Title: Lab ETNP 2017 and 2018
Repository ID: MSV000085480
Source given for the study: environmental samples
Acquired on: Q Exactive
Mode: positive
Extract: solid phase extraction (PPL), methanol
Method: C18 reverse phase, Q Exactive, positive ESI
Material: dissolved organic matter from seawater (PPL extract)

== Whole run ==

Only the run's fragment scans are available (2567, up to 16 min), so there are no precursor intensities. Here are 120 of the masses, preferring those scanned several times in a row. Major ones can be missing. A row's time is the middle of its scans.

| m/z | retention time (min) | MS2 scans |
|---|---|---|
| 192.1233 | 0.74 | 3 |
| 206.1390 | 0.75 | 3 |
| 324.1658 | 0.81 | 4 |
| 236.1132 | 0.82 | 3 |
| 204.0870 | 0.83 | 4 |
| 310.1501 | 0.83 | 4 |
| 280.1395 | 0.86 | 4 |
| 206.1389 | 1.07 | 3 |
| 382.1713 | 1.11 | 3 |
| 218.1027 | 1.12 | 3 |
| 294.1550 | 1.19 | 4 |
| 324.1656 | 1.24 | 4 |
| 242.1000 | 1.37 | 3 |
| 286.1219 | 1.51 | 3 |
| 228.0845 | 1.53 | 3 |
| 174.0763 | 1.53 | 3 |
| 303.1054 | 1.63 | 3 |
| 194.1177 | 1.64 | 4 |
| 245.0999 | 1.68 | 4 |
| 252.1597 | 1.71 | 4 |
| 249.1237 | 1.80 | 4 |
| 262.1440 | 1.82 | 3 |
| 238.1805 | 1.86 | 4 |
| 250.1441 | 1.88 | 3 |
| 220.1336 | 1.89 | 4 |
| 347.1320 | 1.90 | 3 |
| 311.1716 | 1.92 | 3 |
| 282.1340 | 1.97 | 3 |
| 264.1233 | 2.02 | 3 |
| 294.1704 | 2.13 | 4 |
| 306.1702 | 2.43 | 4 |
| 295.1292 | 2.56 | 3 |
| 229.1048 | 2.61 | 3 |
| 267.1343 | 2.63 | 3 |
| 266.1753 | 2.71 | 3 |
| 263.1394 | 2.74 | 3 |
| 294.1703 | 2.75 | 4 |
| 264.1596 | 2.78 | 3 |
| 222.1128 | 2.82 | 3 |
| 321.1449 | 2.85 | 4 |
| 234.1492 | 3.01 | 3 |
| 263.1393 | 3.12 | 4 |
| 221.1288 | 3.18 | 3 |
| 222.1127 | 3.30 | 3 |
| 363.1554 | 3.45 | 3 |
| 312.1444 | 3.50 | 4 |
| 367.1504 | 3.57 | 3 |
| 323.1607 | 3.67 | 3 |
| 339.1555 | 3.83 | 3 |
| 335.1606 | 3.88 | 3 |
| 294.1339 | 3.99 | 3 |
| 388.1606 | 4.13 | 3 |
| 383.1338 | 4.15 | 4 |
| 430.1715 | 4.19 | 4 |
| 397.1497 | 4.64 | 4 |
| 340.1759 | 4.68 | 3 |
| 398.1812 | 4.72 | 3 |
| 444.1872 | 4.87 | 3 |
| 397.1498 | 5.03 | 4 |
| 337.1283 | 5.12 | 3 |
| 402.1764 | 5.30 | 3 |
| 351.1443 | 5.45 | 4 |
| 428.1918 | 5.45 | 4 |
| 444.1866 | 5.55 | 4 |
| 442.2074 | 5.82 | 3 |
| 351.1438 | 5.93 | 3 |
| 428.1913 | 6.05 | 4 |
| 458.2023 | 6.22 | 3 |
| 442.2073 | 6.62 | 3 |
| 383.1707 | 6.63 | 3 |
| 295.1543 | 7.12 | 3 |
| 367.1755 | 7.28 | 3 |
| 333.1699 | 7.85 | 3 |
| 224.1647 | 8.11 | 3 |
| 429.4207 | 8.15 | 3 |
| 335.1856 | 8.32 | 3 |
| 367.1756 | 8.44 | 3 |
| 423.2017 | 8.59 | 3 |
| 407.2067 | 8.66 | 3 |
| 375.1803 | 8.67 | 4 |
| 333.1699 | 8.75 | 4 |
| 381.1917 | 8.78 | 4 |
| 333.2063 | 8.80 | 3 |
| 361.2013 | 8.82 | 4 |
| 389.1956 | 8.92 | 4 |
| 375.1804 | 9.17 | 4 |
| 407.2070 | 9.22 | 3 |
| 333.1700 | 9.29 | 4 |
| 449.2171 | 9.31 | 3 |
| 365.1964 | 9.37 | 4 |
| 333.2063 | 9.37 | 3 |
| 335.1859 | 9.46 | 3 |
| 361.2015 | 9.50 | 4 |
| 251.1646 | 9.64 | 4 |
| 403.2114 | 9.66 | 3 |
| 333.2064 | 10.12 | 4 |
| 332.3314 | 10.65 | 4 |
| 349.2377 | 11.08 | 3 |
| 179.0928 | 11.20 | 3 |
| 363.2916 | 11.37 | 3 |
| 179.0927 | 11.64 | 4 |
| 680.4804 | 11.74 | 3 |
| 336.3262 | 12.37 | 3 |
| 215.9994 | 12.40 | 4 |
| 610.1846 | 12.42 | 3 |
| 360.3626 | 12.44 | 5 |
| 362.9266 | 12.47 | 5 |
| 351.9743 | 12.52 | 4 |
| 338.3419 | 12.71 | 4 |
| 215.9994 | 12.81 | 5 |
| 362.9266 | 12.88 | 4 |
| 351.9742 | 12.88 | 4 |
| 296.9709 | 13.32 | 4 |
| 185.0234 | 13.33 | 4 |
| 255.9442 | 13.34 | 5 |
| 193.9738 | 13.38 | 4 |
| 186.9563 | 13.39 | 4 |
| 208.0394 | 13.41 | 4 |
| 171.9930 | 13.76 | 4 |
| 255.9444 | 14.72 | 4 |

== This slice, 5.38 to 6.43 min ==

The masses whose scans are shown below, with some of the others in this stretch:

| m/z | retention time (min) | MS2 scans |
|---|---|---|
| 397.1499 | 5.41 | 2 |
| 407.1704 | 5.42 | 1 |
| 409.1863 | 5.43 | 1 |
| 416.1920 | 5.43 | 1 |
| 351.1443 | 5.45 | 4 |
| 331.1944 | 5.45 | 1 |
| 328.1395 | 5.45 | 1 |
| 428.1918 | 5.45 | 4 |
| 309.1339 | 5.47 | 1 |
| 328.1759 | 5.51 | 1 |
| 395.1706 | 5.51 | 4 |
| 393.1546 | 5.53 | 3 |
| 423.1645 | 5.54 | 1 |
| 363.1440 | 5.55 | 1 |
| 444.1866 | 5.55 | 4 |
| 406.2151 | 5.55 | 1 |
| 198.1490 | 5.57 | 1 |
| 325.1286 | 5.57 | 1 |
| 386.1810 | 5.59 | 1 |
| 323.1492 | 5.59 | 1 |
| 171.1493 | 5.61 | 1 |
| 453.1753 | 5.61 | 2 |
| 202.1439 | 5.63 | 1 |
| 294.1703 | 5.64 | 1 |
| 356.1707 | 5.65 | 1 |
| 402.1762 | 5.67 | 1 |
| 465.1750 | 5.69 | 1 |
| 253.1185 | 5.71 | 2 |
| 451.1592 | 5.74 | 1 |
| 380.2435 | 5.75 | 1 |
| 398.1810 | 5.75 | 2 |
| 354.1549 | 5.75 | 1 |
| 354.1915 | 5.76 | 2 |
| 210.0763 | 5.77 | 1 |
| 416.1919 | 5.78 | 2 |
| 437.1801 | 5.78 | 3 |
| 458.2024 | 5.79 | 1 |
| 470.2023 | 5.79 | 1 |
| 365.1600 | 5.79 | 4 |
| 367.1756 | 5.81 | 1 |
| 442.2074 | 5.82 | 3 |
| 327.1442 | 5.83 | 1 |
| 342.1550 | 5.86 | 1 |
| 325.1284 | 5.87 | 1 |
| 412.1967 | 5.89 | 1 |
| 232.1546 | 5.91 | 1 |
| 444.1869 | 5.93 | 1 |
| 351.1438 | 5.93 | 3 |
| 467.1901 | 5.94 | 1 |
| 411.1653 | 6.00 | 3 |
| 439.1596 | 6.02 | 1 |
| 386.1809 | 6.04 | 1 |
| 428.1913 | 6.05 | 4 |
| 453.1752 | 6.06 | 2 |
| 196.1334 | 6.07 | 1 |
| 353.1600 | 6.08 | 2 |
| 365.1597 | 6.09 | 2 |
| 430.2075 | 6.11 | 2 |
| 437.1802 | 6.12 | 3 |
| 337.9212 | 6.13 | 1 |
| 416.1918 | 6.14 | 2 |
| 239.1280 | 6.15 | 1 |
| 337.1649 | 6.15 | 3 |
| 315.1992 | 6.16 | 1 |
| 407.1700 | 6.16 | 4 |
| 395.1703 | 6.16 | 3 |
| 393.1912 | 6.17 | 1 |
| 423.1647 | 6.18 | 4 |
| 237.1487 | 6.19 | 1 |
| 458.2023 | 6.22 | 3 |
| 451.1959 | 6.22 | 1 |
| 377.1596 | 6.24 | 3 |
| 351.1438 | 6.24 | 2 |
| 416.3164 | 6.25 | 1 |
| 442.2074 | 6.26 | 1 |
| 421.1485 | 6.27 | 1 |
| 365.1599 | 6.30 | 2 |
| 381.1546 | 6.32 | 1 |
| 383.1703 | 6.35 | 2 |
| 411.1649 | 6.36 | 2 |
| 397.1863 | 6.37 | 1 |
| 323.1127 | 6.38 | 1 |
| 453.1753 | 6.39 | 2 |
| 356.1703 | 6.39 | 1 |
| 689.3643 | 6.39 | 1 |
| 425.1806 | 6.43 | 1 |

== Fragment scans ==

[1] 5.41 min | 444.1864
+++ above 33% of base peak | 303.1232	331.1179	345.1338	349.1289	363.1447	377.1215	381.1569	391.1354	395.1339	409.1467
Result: The ion is C20H30NO10+. (p = 1.00).
Fragment ions:
  m/z 395.1339 C19H23O9+
  m/z 363.1447 C19H23O7+
  m/z 349.1289 C18H21O7+
  m/z 345.1338 C19H21O6+
  m/z 331.1179 C18H19O6+
  m/z 303.1232 C17H19O5+

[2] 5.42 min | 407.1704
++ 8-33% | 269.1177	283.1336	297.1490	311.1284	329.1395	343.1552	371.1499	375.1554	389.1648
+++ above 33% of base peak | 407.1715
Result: C21H27O8+; most likely C21H26O8 as [M+H]+. No structure assigned. (p = 0.78).
Fragment ions:
  m/z 407.1715 C21H27O8+ (precursor)
  m/z 371.1499 C21H23O6+ (2 H2O lost)
  m/z 343.1552 C20H23O5+ (CH2O2 + H2O lost)
  m/z 329.1395 C19H21O5+ (C2H6O3 lost)
  m/z 311.1284 C19H19O4+
  m/z 297.1490 C19H21O3+ (C2H6O5 lost)
  m/z 283.1336 C18H19O3+ (C3H8O5 lost)
  m/z 269.1177 C17H17O3+ (C4H10O5 lost)
Chance of each structure for C21H26O8 [M+H]+:
  Ailantinol A, COC(=O)C(C)C1CC(=O)OC2CC3C(C)=CC(=O)C(O)C3(C)C3C(=O)OCC213 (29%)
  COC(=O)CC1C(C)C(=O)OC2CC3C(C)=CC(=O)C(O)C3(C)C3C(=O)OCC213 (5%)
  none of these (66%)

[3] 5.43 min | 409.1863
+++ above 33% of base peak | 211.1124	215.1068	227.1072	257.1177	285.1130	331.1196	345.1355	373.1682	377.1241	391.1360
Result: C21H29O8+; most likely C21H28O8 as [M+H]+. No structure assigned. (p = 0.92).
Fragment ions:
  m/z 257.1177 C16H17O3+ (C5H12O5 lost)
  m/z 227.1072 C15H15O2+ (C6H14O6 lost)
  m/z 215.1068 C14H15O2+ (C7H14O6 lost)
  m/z 211.1124 C15H15O+ (C6H14O7 lost)

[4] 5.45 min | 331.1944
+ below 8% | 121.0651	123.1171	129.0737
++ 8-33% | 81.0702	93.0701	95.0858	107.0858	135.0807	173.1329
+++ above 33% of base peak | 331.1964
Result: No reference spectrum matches. Ranked ion formulas (unconfirmed): C17H31O4S+ 0.51. The first would be C17H30O4S as [M+H]+. If C17H31O4S+: fragment formulas: 173.1329 C13H17+, 135.0807 C9H11O+, 129.0737 C7H13S+, 123.1171 C9H15+, 121.0651 C8H9O+, 107.0858 C8H11+, 95.0858 C7H11+, 93.0701 C7H9+, 81.0702 C6H9+.

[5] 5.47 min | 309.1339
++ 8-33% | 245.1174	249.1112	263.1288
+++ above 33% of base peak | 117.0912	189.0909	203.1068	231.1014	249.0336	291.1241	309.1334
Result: C16H21O6+; most likely C16H20O6 as [M+H]+. No structure assigned. (p = 0.87).
Fragment ions:
  m/z 309.1334 C16H21O6+ (precursor)
  m/z 291.1241 C16H19O5+ (H2O lost)
  m/z 263.1288 C15H19O4+ (CH2O2 lost)
  m/z 245.1174 C15H17O3+ (CH2O2 + H2O lost)
  m/z 231.1014 C14H15O3+ (C2H6O3 lost)
  m/z 203.1068 C13H15O2+ (C3H6O4 lost)
  m/z 189.0909 C12H13O2+ (C4H8O4 lost)
  m/z 117.0912 C6H13O2+ (C10H8O4 lost)

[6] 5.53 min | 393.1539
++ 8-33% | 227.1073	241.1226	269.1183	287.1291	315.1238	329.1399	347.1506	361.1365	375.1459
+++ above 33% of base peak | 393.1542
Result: C20H25O8+; most likely C20H24O8 as [M+H]+. No structure assigned. (p = 0.89).
Fragment ions:
  m/z 393.1542 C20H25O8+ (precursor)
  m/z 329.1399 C19H21O5+ (CH2O2 + H2O lost)
  m/z 315.1238 C18H19O5+ (C2H6O3 lost)
  m/z 287.1291 C17H19O4+ (C3H6O4 lost)
  m/z 269.1183 C17H17O3+ (C3H8O5 lost)
  m/z 241.1226 C16H17O2+ (C4H8O6 lost)
  m/z 227.1073 C15H15O2+ (C5H10O6 lost)

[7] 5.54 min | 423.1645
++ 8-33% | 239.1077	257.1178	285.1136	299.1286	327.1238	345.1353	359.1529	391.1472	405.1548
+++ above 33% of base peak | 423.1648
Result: Best ion formula, uncertain: C21H27O9+. (p = 0.71).
Fragment ions:
  m/z 423.1648 C21H27O9+ (precursor)
  m/z 405.1548 C21H25O8+ (H2O lost)
  m/z 327.1238 C19H19O5+
  m/z 299.1286 C18H19O4+ (C3H8O5 lost)
  m/z 285.1136 C17H17O4+ (C4H10O5 lost)
  m/z 257.1178 C16H17O3+ (C5H10O6 lost)
  m/z 239.1077 C16H15O2+ (C5H12O7 lost)

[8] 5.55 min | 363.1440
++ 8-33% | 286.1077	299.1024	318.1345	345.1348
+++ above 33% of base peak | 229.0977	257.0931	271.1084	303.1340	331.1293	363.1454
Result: The ion is C19H23O7+. A better scan would help confirm this. Much of the strong signal is not assigned to this ion.

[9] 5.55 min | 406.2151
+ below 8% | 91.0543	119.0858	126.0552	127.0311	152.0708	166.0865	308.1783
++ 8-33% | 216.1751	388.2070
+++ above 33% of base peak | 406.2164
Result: Tentatively halichlorine, CC1C=CC(O)C=C(Cl)CCOC(=O)C2=CCC3CCCC4(CCCC14)N3C2 or a related isomer (C23H32ClNO3, [M+H]+). (p = 0.51).
Fragment ions:
  m/z 406.2164 C23H33ClNO3+ (precursor)
  m/z 308.1783 C18H27ClNO+ (C5H6O2 lost)
  m/z 216.1751 C15H22N+ (C8H11ClO3 lost)
  m/z 166.0865 C9H12NO2+
  m/z 152.0708 C8H10NO2+
  m/z 127.0311 C7H8Cl+
  m/z 126.0552 C6H8NO2+
  m/z 119.0858 C9H11+
  m/z 91.0543 C7H7+
Chance of each structure for C23H32ClNO3 [M+H]+:
  halichlorine, CC1C=CC(O)C=C(Cl)CCOC(=O)C2=CCC3CCCC4(CCCC14)N3C2 (27%)
  none of these (73%)

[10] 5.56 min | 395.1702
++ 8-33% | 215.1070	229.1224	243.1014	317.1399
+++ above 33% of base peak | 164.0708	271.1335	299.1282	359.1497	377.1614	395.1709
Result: C20H27O8+; most likely C20H26O8 as [M+H]+. No structure assigned. (p = 0.96).
Fragment ions:
  m/z 395.1709 C20H27O8+ (precursor)
  m/z 359.1497 C20H23O6+ (2 H2O lost)
  m/z 317.1399 C18H21O5+ (C2H6O3 lost)
  m/z 299.1282 C18H19O4+
  m/z 271.1335 C17H19O3+ (C3H8O5 lost)
  m/z 243.1014 C15H15O3+ (C5H12O5 lost)
  m/z 229.1224 C15H17O2+ (C5H10O6 lost)
  m/z 215.1070 C14H15O2+ (C6H12O6 lost)

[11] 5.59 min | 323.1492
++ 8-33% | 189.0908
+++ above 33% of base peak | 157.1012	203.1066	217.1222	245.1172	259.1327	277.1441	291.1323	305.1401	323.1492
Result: C17H23O6+; most likely C17H22O6 as [M+H]+. No structure assigned. (p = 0.86).
Fragment ions:
  m/z 323.1492 C17H23O6+ (precursor)
  m/z 277.1441 C16H21O4+ (CH2O2 lost)
  m/z 259.1327 C16H19O3+ (CH2O2 + H2O lost)
  m/z 245.1172 C15H17O3+ (C2H6O3 lost)
  m/z 217.1222 C14H17O2+ (C3H6O4 lost)
  m/z 203.1066 C13H15O2+ (C4H8O4 lost)
  m/z 189.0908 C12H13O2+ (C5H10O4 lost)
  m/z 157.1012 C12H13+ (C5H10O6 lost)

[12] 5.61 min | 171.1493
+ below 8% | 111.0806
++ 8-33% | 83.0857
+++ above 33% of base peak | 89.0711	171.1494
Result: C9H19N2O+; most likely C9H18N2O as [M+H]+. No structure assigned. (p = 0.89).
Fragment ions:
  m/z 171.1494 C9H19N2O+ (precursor)
  m/z 89.0711 C3H9N2O+ (C6H10 lost)
  m/z 83.0857 C6H11+ (C3H8N2O lost)
Chance of each structure for C9H18N2O [M+H]+:
  3-Cyclohexyl-1,1-dimethylurea, CN(C)C(=O)NC1CCCCC1 (21%)
  1-Cyclohexyl-3-ethylurea, CCNC(=O)NC1CCCCC1 (5%)
  none of these (74%)

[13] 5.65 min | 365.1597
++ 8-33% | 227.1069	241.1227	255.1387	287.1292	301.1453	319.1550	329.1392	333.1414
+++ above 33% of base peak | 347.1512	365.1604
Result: C19H25O7+; most likely C19H24O7 as [M+H]+. No structure assigned. (p = 0.96).
Fragment ions:
  m/z 365.1604 C19H25O7+ (precursor)
  m/z 329.1392 C19H21O5+ (2 H2O lost)
  m/z 319.1550 C18H23O5+ (CH2O2 lost)
  m/z 255.1387 C17H19O2+ (C2H6O5 lost)
  m/z 241.1227 C16H17O2+ (C3H8O5 lost)
  m/z 227.1069 C15H15O2+ (C4H10O5 lost)

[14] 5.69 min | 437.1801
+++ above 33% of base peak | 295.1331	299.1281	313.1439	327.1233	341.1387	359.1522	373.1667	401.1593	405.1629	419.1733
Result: C22H29O9+; most likely C22H28O9 as [M+H]+. No structure assigned. (p = 0.91).
Fragment ions:
  m/z 401.1593 C22H25O7+ (2 H2O lost)
  m/z 341.1387 C20H21O5+
  m/z 327.1233 C19H19O5+
  m/z 313.1439 C19H21O4+ (C3H8O5 lost)
  m/z 299.1281 C18H19O4+ (C4H10O5 lost)
  m/z 295.1331 C19H19O3+

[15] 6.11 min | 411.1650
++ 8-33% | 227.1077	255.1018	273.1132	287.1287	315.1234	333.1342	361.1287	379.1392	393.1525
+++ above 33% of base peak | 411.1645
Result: The ion is C20H27O9+. (p = 1.00).
Fragment ions:
  m/z 411.1645 C20H27O9+ (precursor)
  m/z 379.1392 C19H23O8+ (CH4O lost)
  m/z 361.1287 C19H21O7+
  m/z 333.1342 C18H21O6+ (C2H6O3 lost)
  m/z 315.1234 C18H19O5+
  m/z 287.1287 C17H19O4+ (C3H8O5 lost)
  m/z 273.1132 C16H17O4+ (C4H10O5 lost)
  m/z 227.1077 C15H15O2+ (C5H12O7 lost)

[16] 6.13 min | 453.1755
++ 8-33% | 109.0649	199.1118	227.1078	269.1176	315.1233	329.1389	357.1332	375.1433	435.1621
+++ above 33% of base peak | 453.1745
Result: C22H29O10+; most likely C22H28O10 as [M+H]+. No structure assigned. (p = 0.82).
Fragment ions:
  m/z 453.1745 C22H29O10+ (precursor)
  m/z 375.1433 C20H23O7+ (C2H6O3 lost)
  m/z 357.1332 C20H21O6+
  m/z 329.1389 C19H21O5+ (C3H8O5 lost)
  m/z 315.1233 C18H19O5+ (C4H10O5 lost)
  m/z 269.1176 C17H17O3+ (C5H12O7 lost)
  m/z 227.1078 C15H15O2+
  m/z 199.1118 C14H15O+
  m/z 109.0649 C7H9O+

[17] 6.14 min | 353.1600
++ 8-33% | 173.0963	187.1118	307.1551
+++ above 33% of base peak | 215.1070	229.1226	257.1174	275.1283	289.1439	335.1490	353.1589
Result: The ion is C18H25O7+. (p = 1.00).
Fragment ions:
  m/z 353.1589 C18H25O7+ (precursor)
  m/z 335.1490 C18H23O6+ (H2O lost)
  m/z 307.1551 C17H23O5+ (CH2O2 lost)
  m/z 289.1439 C17H21O4+ (CH2O2 + H2O lost)
  m/z 275.1283 C16H19O4+ (C2H6O3 lost)
  m/z 257.1174 C16H17O3+
  m/z 229.1226 C15H17O2+ (C3H8O5 lost)
  m/z 215.1070 C14H15O2+ (C4H10O5 lost)
  m/z 187.1118 C13H15O+ (C5H10O6 lost)
  m/z 173.0963 C12H13O+ (C6H12O6 lost)

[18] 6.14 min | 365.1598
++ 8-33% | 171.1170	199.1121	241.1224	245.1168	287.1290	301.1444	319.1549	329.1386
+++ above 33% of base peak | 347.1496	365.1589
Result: The ion is C19H25O7+. (p = 1.00).
Fragment ions:
  m/z 365.1589 C19H25O7+ (precursor)
  m/z 347.1496 C19H23O6+ (H2O lost)
  m/z 329.1386 C19H21O5+ (2 H2O lost)
  m/z 319.1549 C18H23O5+ (CH2O2 lost)
  m/z 301.1444 C18H21O4+ (CH2O2 + H2O lost)
  m/z 287.1290 C17H19O4+ (C2H6O3 lost)
  m/z 245.1168 C15H17O3+ (C4H8O4 lost)
  m/z 241.1224 C16H17O2+ (C3H8O5 lost)
  m/z 199.1121 C14H15O+ (C5H10O6 lost)
  m/z 171.1170 C13H15+ (C6H10O7 lost)

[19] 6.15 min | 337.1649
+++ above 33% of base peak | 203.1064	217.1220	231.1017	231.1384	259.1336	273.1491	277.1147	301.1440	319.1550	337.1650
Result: The ion is C18H25O6+. (p = 1.00).
Fragment ions:
  m/z 337.1650 C18H25O6+ (precursor)
  m/z 319.1550 C18H23O5+ (H2O lost)
  m/z 301.1440 C18H21O4+ (2 H2O lost)
  m/z 273.1491 C17H21O3+ (CH2O2 + H2O lost)
  m/z 259.1336 C16H19O3+ (C2H6O3 lost)
  m/z 231.1384 C15H19O2+ (C3H6O4 lost)
  m/z 231.1017 C14H15O3+ (C4H10O3 lost)
  m/z 217.1220 C14H17O2+ (C4H8O4 lost)
  m/z 203.1064 C13H15O2+ (C5H10O4 lost)

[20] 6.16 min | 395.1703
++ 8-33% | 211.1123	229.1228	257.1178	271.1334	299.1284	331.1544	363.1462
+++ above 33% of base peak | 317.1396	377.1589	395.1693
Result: The ion is C20H27O8+. (p = 1.00).
Fragment ions:
  m/z 395.1693 C20H27O8+ (precursor)
  m/z 377.1589 C20H25O7+ (H2O lost)
  m/z 331.1544 C19H23O5+ (CH2O2 + H2O lost)
  m/z 317.1396 C18H21O5+ (C2H6O3 lost)
  m/z 299.1284 C18H19O4+
  m/z 271.1334 C17H19O3+ (C3H8O5 lost)
  m/z 257.1178 C16H17O3+ (C4H10O5 lost)
  m/z 229.1228 C15H17O2+ (C5H10O6 lost)
  m/z 211.1123 C15H15O+ (C5H12O7 lost)

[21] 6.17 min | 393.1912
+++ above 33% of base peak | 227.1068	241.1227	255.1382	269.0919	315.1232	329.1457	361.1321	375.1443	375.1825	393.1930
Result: The ion is C21H29O7+. (p = 0.96).
Fragment ions:
  m/z 393.1930 C21H29O7+ (precursor)
  m/z 315.1232 C18H19O5+
  m/z 255.1382 C17H19O2+ (C4H10O5 lost)
  m/z 241.1227 C16H17O2+ (C5H12O5 lost)
  m/z 227.1068 C15H15O2+ (C6H14O5 lost)

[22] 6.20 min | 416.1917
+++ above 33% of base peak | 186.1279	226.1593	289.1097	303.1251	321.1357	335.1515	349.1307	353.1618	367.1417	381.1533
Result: The ion is C19H30NO9+. A better scan would help confirm this.

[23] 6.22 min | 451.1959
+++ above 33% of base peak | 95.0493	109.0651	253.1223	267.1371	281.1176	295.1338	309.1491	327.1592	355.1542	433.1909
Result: C23H31O9+; most likely C23H30O9 as [M+H]+. No structure assigned. A better scan would help confirm this. (p = 0.76).
Fragment ions:
  m/z 355.1542 C21H23O5+
  m/z 327.1592 C20H23O4+ (C3H8O5 lost)
  m/z 309.1491 C20H21O3+
  m/z 253.1223 C17H17O2+ (C6H14O7 lost)
  m/z 109.0651 C7H9O+
  m/z 95.0493 C6H7O+

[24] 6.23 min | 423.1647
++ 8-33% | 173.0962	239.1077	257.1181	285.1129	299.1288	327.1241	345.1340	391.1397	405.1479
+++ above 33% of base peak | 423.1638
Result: C21H27O9+; most likely C21H26O9 as [M+H]+. No structure assigned. (p = 0.91).
Fragment ions:
  m/z 423.1638 C21H27O9+ (precursor)
  m/z 391.1397 C20H23O8+ (CH4O lost)
  m/z 345.1340 C19H21O6+ (C2H6O3 lost)
  m/z 327.1241 C19H19O5+
  m/z 299.1288 C18H19O4+ (C3H8O5 lost)
  m/z 285.1129 C17H17O4+ (C4H10O5 lost)
  m/z 257.1181 C16H17O3+ (C5H10O6 lost)
  m/z 239.1077 C16H15O2+ (C5H12O7 lost)
  m/z 173.0962 C12H13O+

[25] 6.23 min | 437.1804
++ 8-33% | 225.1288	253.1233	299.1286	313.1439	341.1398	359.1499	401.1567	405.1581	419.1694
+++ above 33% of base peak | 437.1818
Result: C22H29O9+; most likely C22H28O9 as [M+H]+. No structure assigned. (p = 0.92).
Fragment ions:
  m/z 437.1818 C22H29O9+ (precursor)
  m/z 419.1694 C22H27O8+ (H2O lost)
  m/z 359.1499 C20H23O6+ (C2H6O3 lost)
  m/z 341.1398 C20H21O5+
  m/z 313.1439 C19H21O4+ (C3H8O5 lost)
  m/z 299.1286 C18H19O4+ (C4H10O5 lost)
  m/z 253.1233 C17H17O2+ (C5H12O7 lost)

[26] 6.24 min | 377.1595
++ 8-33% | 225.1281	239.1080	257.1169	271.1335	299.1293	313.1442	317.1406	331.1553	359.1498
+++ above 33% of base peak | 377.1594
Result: C20H25O7+; most likely C20H24O7 as [M+H]+. No structure assigned. (p = 0.84).
Fragment ions:
  m/z 377.1594 C20H25O7+ (precursor)
  m/z 359.1498 C20H23O6+ (H2O lost)
  m/z 331.1553 C19H23O5+ (CH2O2 lost)
  m/z 313.1442 C19H21O4+ (CH2O2 + H2O lost)
  m/z 271.1335 C17H19O3+ (C3H6O4 lost)
  m/z 257.1169 C16H17O3+ (C4H8O4 lost)
  m/z 225.1281 C16H17O+ (C4H8O6 lost)

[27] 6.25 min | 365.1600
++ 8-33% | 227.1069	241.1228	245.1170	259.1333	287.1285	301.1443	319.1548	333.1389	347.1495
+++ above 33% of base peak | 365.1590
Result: The ion is C19H25O7+. (p = 1.00).
Fragment ions:
  m/z 365.1590 C19H25O7+ (precursor)
  m/z 347.1495 C19H23O6+ (H2O lost)
  m/z 319.1548 C18H23O5+ (CH2O2 lost)
  m/z 301.1443 C18H21O4+ (CH2O2 + H2O lost)
  m/z 287.1285 C17H19O4+ (C2H6O3 lost)
  m/z 259.1333 C16H19O3+ (C3H6O4 lost)
  m/z 245.1170 C15H17O3+ (C4H8O4 lost)
  m/z 241.1228 C16H17O2+ (C3H8O5 lost)
  m/z 227.1069 C15H15O2+ (C4H10O5 lost)

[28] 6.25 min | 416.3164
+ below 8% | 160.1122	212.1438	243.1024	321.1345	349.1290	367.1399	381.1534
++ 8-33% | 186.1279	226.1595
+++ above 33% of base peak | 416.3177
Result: Best ion formula, uncertain: C26H42NO3+. A better scan would help confirm this. (p = 0.74).
Fragment ions:
  m/z 416.3177 C26H42NO3+ (precursor)
  m/z 226.1595 C16H20N+ (C10H22O3 lost)
  m/z 212.1438 C15H18N+
  m/z 186.1279 C13H16N+
  m/z 160.1122 C11H14N+

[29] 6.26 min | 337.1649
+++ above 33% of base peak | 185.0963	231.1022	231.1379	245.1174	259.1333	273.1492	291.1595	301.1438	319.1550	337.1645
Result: C18H25O6+; most likely C18H24O6 as [M+H]+. No structure assigned. (p = 0.88).
Fragment ions:
  m/z 337.1645 C18H25O6+ (precursor)
  m/z 319.1550 C18H23O5+ (H2O lost)
  m/z 301.1438 C18H21O4+ (2 H2O lost)
  m/z 291.1595 C17H23O4+ (CH2O2 lost)
  m/z 273.1492 C17H21O3+ (CH2O2 + H2O lost)
  m/z 259.1333 C16H19O3+ (C2H6O3 lost)
  m/z 245.1174 C15H17O3+ (C3H8O3 lost)
  m/z 231.1379 C15H19O2+ (C3H6O4 lost)
  m/z 231.1022 C14H15O3+ (C4H10O3 lost)
  m/z 185.0963 C13H13O+ (C5H12O5 lost)

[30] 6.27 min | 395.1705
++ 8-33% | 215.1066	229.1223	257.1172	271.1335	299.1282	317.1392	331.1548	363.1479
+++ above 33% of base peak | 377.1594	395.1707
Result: The ion is C20H27O8+. (p = 1.00).
Fragment ions:
  m/z 395.1707 C20H27O8+ (precursor)
  m/z 377.1594 C20H25O7+ (H2O lost)
  m/z 331.1548 C19H23O5+ (CH2O2 + H2O lost)
  m/z 317.1392 C18H21O5+ (C2H6O3 lost)
  m/z 299.1282 C18H19O4+
  m/z 271.1335 C17H19O3+ (C3H8O5 lost)
  m/z 257.1172 C16H17O3+ (C4H10O5 lost)
  m/z 229.1223 C15H17O2+ (C5H10O6 lost)
  m/z 215.1066 C14H15O2+ (C6H12O6 lost)

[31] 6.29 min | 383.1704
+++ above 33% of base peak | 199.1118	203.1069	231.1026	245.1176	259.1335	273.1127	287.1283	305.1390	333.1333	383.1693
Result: C19H27O8+; most likely C19H26O8 as [M+H]+. No structure assigned. (p = 0.96).
Fragment ions:
  m/z 383.1693 C19H27O8+ (precursor)
  m/z 333.1333 C18H21O6+
  m/z 305.1390 C17H21O5+ (C2H6O3 lost)
  m/z 287.1283 C17H19O4+
  m/z 273.1127 C16H17O4+
  m/z 259.1335 C16H19O3+ (C3H8O5 lost)
  m/z 245.1176 C15H17O3+ (C4H10O5 lost)
  m/z 231.1026 C14H15O3+ (C5H12O5 lost)
  m/z 203.1069 C13H15O2+ (C6H12O6 lost)
  m/z 199.1118 C14H15O+ (C5H12O7 lost)

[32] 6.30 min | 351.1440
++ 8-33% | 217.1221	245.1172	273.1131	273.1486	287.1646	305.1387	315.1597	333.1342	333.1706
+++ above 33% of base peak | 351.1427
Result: The ion is C18H23O7+. (p = 1.00).
Fragment ions:
  m/z 351.1427 C18H23O7+ (precursor)
  m/z 333.1342 C18H21O6+ (H2O lost)
  m/z 305.1387 C17H21O5+ (CH2O2 lost)
  m/z 273.1486 C17H21O3+ (CH2O4 lost)
  m/z 273.1131 C16H17O4+ (C2H6O3 lost)
  m/z 245.1172 C15H17O3+ (C3H6O4 lost)
  m/z 217.1221 C14H17O2+ (C4H6O5 lost)

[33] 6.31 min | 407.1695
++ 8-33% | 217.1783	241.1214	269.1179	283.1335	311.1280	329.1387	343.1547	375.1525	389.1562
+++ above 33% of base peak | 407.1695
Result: The ion is C21H27O8+. A better scan would help confirm this. (p = 0.98).
Fragment ions:
  m/z 407.1695 C21H27O8+ (precursor)
  m/z 343.1547 C20H23O5+ (CH2O2 + H2O lost)
  m/z 329.1387 C19H21O5+ (C2H6O3 lost)
  m/z 311.1280 C19H19O4+
  m/z 283.1335 C18H19O3+ (C3H8O5 lost)
  m/z 269.1179 C17H17O3+ (C4H10O5 lost)

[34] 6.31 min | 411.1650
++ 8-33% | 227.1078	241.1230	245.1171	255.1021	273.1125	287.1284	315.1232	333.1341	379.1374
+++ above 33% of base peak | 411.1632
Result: C20H27O9+; most likely C20H26O9 as [M+H]+. No structure assigned. (p = 0.93).
Fragment ions:
  m/z 411.1632 C20H27O9+ (precursor)
  m/z 333.1341 C18H21O6+ (C2H6O3 lost)
  m/z 315.1232 C18H19O5+
  m/z 287.1284 C17H19O4+ (C3H8O5 lost)
  m/z 273.1125 C16H17O4+ (C4H10O5 lost)
  m/z 245.1171 C15H17O3+ (C5H10O6 lost)
  m/z 241.1230 C16H17O2+ (C4H10O7 lost)
  m/z 227.1078 C15H15O2+ (C5H12O7 lost)

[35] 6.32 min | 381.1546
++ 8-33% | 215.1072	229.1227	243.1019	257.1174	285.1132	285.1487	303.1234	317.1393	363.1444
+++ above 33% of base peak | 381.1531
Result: The ion is C19H25O8+. (p = 1.00).
Fragment ions:
  m/z 381.1531 C19H25O8+ (precursor)
  m/z 363.1444 C19H23O7+ (H2O lost)
  m/z 317.1393 C18H21O5+ (CH2O2 + H2O lost)
  m/z 303.1234 C17H19O5+ (C2H6O3 lost)
  m/z 285.1487 C18H21O3+ (CH4O5 lost)
  m/z 285.1132 C17H17O4+
  m/z 257.1174 C16H17O3+ (C3H8O5 lost)
  m/z 243.1019 C15H15O3+ (C4H10O5 lost)
  m/z 229.1227 C15H17O2+ (C4H8O6 lost)
  m/z 215.1072 C14H15O2+ (C5H10O6 lost)

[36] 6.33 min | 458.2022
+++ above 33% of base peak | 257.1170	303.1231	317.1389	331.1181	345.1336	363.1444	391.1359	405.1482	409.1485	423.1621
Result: C21H32NO10+; most likely C21H28O10 as [M+NH4]+. No structure assigned. (p = 0.94).
Fragment ions:
  m/z 409.1485 C20H25O9+
  m/z 363.1444 C19H23O7+
  m/z 345.1336 C19H21O6+
  m/z 331.1181 C18H19O6+
  m/z 317.1389 C18H21O5+

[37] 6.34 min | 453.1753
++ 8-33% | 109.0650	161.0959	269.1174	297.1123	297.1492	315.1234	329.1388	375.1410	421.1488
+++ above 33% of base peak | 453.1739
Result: Best ion formula, uncertain: C22H29O10+. (p = 0.57).
Fragment ions:
  m/z 453.1739 C22H29O10+ (precursor)
  m/z 421.1488 C21H25O9+ (CH4O lost)
  m/z 329.1388 C19H21O5+ (C3H8O5 lost)
  m/z 315.1234 C18H19O5+ (C4H10O5 lost)
  m/z 297.1492 C19H21O3+ (C3H8O7 lost)
  m/z 269.1174 C17H17O3+ (C5H12O7 lost)
  m/z 161.0959 C11H13O+
  m/z 109.0650 C7H9O+
Chance of each structure for C22H28O10 [M+H]+:
  C=C1CC(OC(=O)C(=CCO)CO)C2C(=C)C(=O)OC2C=C(C)C(OC(C)=O)CC1OO (14%)
  none of these (86%)

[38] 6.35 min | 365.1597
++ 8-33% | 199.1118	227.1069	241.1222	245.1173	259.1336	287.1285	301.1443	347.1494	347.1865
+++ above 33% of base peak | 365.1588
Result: The ion is C19H25O7+. (p = 1.00).
Fragment ions:
  m/z 365.1588 C19H25O7+ (precursor)
  m/z 347.1494 C19H23O6+ (H2O lost)
  m/z 301.1443 C18H21O4+ (CH2O2 + H2O lost)
  m/z 287.1285 C17H19O4+ (C2H6O3 lost)
  m/z 259.1336 C16H19O3+ (C3H6O4 lost)
  m/z 245.1173 C15H17O3+ (C4H8O4 lost)
  m/z 241.1222 C16H17O2+ (C3H8O5 lost)
  m/z 227.1069 C15H15O2+ (C4H10O5 lost)
  m/z 199.1118 C14H15O+ (C5H10O6 lost)

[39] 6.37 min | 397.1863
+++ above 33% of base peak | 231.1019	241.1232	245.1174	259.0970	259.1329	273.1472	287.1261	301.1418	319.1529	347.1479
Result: The ion is C20H29O8+. A better scan would help confirm this.

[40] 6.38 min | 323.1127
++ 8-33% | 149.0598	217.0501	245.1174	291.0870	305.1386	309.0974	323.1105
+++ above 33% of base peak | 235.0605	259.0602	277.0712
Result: C16H19O7+; most likely C16H18O7 as [M+H]+. No structure assigned. (p = 0.86).
Fragment ions:
  m/z 323.1105 C16H19O7+ (precursor)
  m/z 309.0974 C15H17O7+ (CH2 lost)
  m/z 291.0870 C15H15O6+ (CH4O lost)
  m/z 277.0712 C14H13O6+ (C2H6O lost)
  m/z 259.0602 C14H11O5+
  m/z 245.1174 C15H17O3+ (CH2O4 lost)
  m/z 235.0605 C12H11O5+ (C4H8O2 lost)
  m/z 217.0501 C12H9O4+ (C4H10O3 lost)
  m/z 149.0598 C9H9O2+ (C7H10O5 lost)

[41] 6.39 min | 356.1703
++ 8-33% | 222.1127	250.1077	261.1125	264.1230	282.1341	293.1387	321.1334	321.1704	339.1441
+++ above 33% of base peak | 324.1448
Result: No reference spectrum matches. Ranked ion formulas (unconfirmed): C17H26NO7+ 0.88. The first would be C17H22O7 as [M+NH4]+. If C17H26NO7+: peaks explained: 339.1441 C17H23O7+, 324.1448 C16H22NO6+, 321.1334 C17H21O6+, 293.1387 C16H21O5+, 282.1341 C14H20NO5+, 264.1230 C14H18NO4+, 261.1125 C15H17O4+, 250.1077 C13H16NO4+, 222.1127 C12H16NO3+. Precursor loses NH3 to 339.1441, CH4O to 324.1448, H2O + NH3 to 321.1334.

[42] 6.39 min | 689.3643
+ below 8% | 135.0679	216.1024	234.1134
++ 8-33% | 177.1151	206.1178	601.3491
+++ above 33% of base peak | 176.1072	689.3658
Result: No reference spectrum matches. Ranked ion formulas (unconfirmed): C36H53N2O11+ 0.19.

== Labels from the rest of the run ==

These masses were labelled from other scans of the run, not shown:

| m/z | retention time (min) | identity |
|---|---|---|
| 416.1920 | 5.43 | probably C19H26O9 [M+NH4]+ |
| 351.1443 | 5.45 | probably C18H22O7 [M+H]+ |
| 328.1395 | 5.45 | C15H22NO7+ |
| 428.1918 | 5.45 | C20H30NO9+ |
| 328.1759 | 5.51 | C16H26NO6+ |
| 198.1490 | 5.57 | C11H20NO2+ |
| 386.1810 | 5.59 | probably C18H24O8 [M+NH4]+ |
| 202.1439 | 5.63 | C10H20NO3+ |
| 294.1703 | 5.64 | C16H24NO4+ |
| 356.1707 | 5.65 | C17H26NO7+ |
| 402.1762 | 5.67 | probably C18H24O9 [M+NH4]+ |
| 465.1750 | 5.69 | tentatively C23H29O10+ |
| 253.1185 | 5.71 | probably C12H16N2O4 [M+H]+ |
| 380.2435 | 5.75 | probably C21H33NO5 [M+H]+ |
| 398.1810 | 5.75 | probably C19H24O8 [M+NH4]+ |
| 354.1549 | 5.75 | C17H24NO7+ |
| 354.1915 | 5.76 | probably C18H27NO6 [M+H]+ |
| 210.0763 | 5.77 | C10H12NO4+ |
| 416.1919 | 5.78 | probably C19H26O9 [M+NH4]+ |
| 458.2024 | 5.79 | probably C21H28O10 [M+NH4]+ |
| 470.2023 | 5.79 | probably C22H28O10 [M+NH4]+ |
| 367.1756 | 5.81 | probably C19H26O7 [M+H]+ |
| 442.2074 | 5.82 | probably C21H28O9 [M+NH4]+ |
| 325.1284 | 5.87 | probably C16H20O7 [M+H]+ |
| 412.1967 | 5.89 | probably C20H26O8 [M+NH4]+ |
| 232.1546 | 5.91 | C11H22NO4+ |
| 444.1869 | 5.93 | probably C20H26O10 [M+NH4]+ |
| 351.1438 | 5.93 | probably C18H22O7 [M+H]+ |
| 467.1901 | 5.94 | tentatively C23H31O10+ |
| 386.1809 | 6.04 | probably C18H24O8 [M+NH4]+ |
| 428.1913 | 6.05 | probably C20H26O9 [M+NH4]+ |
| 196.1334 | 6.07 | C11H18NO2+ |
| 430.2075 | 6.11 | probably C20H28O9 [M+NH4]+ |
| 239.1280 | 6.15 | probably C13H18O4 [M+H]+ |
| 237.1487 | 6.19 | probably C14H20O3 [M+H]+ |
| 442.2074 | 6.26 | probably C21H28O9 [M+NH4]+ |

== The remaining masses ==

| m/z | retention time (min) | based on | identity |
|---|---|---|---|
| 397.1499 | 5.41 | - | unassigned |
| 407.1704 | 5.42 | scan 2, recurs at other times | probably C21H26O8 [M+H]+ (perhaps background, or a peak's tail) |
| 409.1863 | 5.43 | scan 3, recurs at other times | probably C21H28O8 [M+H]+ (perhaps background, or a peak's tail) |
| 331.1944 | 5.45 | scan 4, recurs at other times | unassigned (perhaps background, or a peak's tail) |
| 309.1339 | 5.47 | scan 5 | probably C16H20O6 [M+H]+ |
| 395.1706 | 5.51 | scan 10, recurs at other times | probably C20H26O8 [M+H]+ (perhaps background, or a peak's tail) |
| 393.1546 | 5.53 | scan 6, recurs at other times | probably C20H24O8 [M+H]+ (perhaps background, or a peak's tail) |
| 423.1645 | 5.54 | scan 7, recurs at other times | tentatively C21H27O9+ (perhaps background, or a peak's tail) |
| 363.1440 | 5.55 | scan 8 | probably C19H23O7+ (the spectrum may be mixed) |
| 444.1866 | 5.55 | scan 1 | C20H30NO10+ |
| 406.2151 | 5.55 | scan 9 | tentatively halichlorine or an isomer, C23H32ClNO3 [M+H]+ |
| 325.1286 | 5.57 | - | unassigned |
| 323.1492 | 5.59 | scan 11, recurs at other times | probably C17H22O6 [M+H]+ (perhaps background, or a peak's tail) |
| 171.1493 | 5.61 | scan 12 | probably C9H18N2O [M+H]+ |
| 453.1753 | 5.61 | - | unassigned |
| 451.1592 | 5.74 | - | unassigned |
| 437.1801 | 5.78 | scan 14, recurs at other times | probably C22H28O9 [M+H]+ (perhaps background, or a peak's tail) |
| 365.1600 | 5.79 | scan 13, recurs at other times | probably C19H24O7 [M+H]+ (perhaps background, or a peak's tail) |
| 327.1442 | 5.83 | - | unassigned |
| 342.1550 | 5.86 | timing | probably [M+NH4]+ of the molecule that gives 325.1284 (C16H20O7) |
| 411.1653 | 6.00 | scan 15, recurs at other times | C20H27O9+ (perhaps background, or a peak's tail) |
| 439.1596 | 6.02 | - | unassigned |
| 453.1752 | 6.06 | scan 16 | probably C22H28O10 [M+H]+ |
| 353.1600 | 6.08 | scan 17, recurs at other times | C18H25O7+ (perhaps background, or a peak's tail) |
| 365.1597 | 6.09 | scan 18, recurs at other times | C19H25O7+ (perhaps background, or a peak's tail) |
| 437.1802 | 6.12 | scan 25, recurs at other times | probably C22H28O9 [M+H]+ (perhaps background, or a peak's tail) |
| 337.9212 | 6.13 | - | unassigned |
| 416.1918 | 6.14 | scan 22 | probably C19H30NO9+ |
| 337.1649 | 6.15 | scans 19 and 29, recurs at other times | probably C18H24O6 [M+H]+ (perhaps background, or a peak's tail) |
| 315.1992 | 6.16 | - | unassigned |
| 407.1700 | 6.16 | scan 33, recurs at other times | probably C21H27O8+ (perhaps background, or a peak's tail) |
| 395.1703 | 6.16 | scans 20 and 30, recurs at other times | C20H27O8+ (perhaps background, or a peak's tail) |
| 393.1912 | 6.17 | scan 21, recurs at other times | C21H29O7+ (perhaps background, or a peak's tail) |
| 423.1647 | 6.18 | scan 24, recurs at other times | probably C21H26O9 [M+H]+ (perhaps background, or a peak's tail) |
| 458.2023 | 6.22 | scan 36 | probably C21H28O10 [M+NH4]+ |
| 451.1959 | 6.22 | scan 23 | probably C23H30O9 [M+H]+ |
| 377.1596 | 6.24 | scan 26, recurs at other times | probably C20H24O7 [M+H]+ (perhaps background, or a peak's tail) |
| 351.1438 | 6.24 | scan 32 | C18H23O7+ |
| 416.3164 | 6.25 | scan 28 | tentatively C26H42NO3+ |
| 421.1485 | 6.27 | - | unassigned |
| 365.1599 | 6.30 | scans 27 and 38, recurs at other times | C19H25O7+ (perhaps background, or a peak's tail) |
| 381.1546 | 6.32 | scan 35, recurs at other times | C19H25O8+ (perhaps background, or a peak's tail) |
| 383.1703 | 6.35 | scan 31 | probably C19H26O8 [M+H]+ |
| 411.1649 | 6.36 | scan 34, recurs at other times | probably C20H26O9 [M+H]+ (perhaps background, or a peak's tail) |
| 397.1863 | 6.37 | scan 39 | probably C20H29O8+ |
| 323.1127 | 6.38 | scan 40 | probably C16H18O7 [M+H]+ |
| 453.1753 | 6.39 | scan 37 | tentatively C22H29O10+ |
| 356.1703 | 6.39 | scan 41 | unassigned |
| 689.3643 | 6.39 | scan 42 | unassigned |
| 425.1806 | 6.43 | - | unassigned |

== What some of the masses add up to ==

- At 5.87 min, 2 masses probably come from one molecule, C16H20O7: 325.1284 [M+H]+ and 342.1550 [M+NH4]+.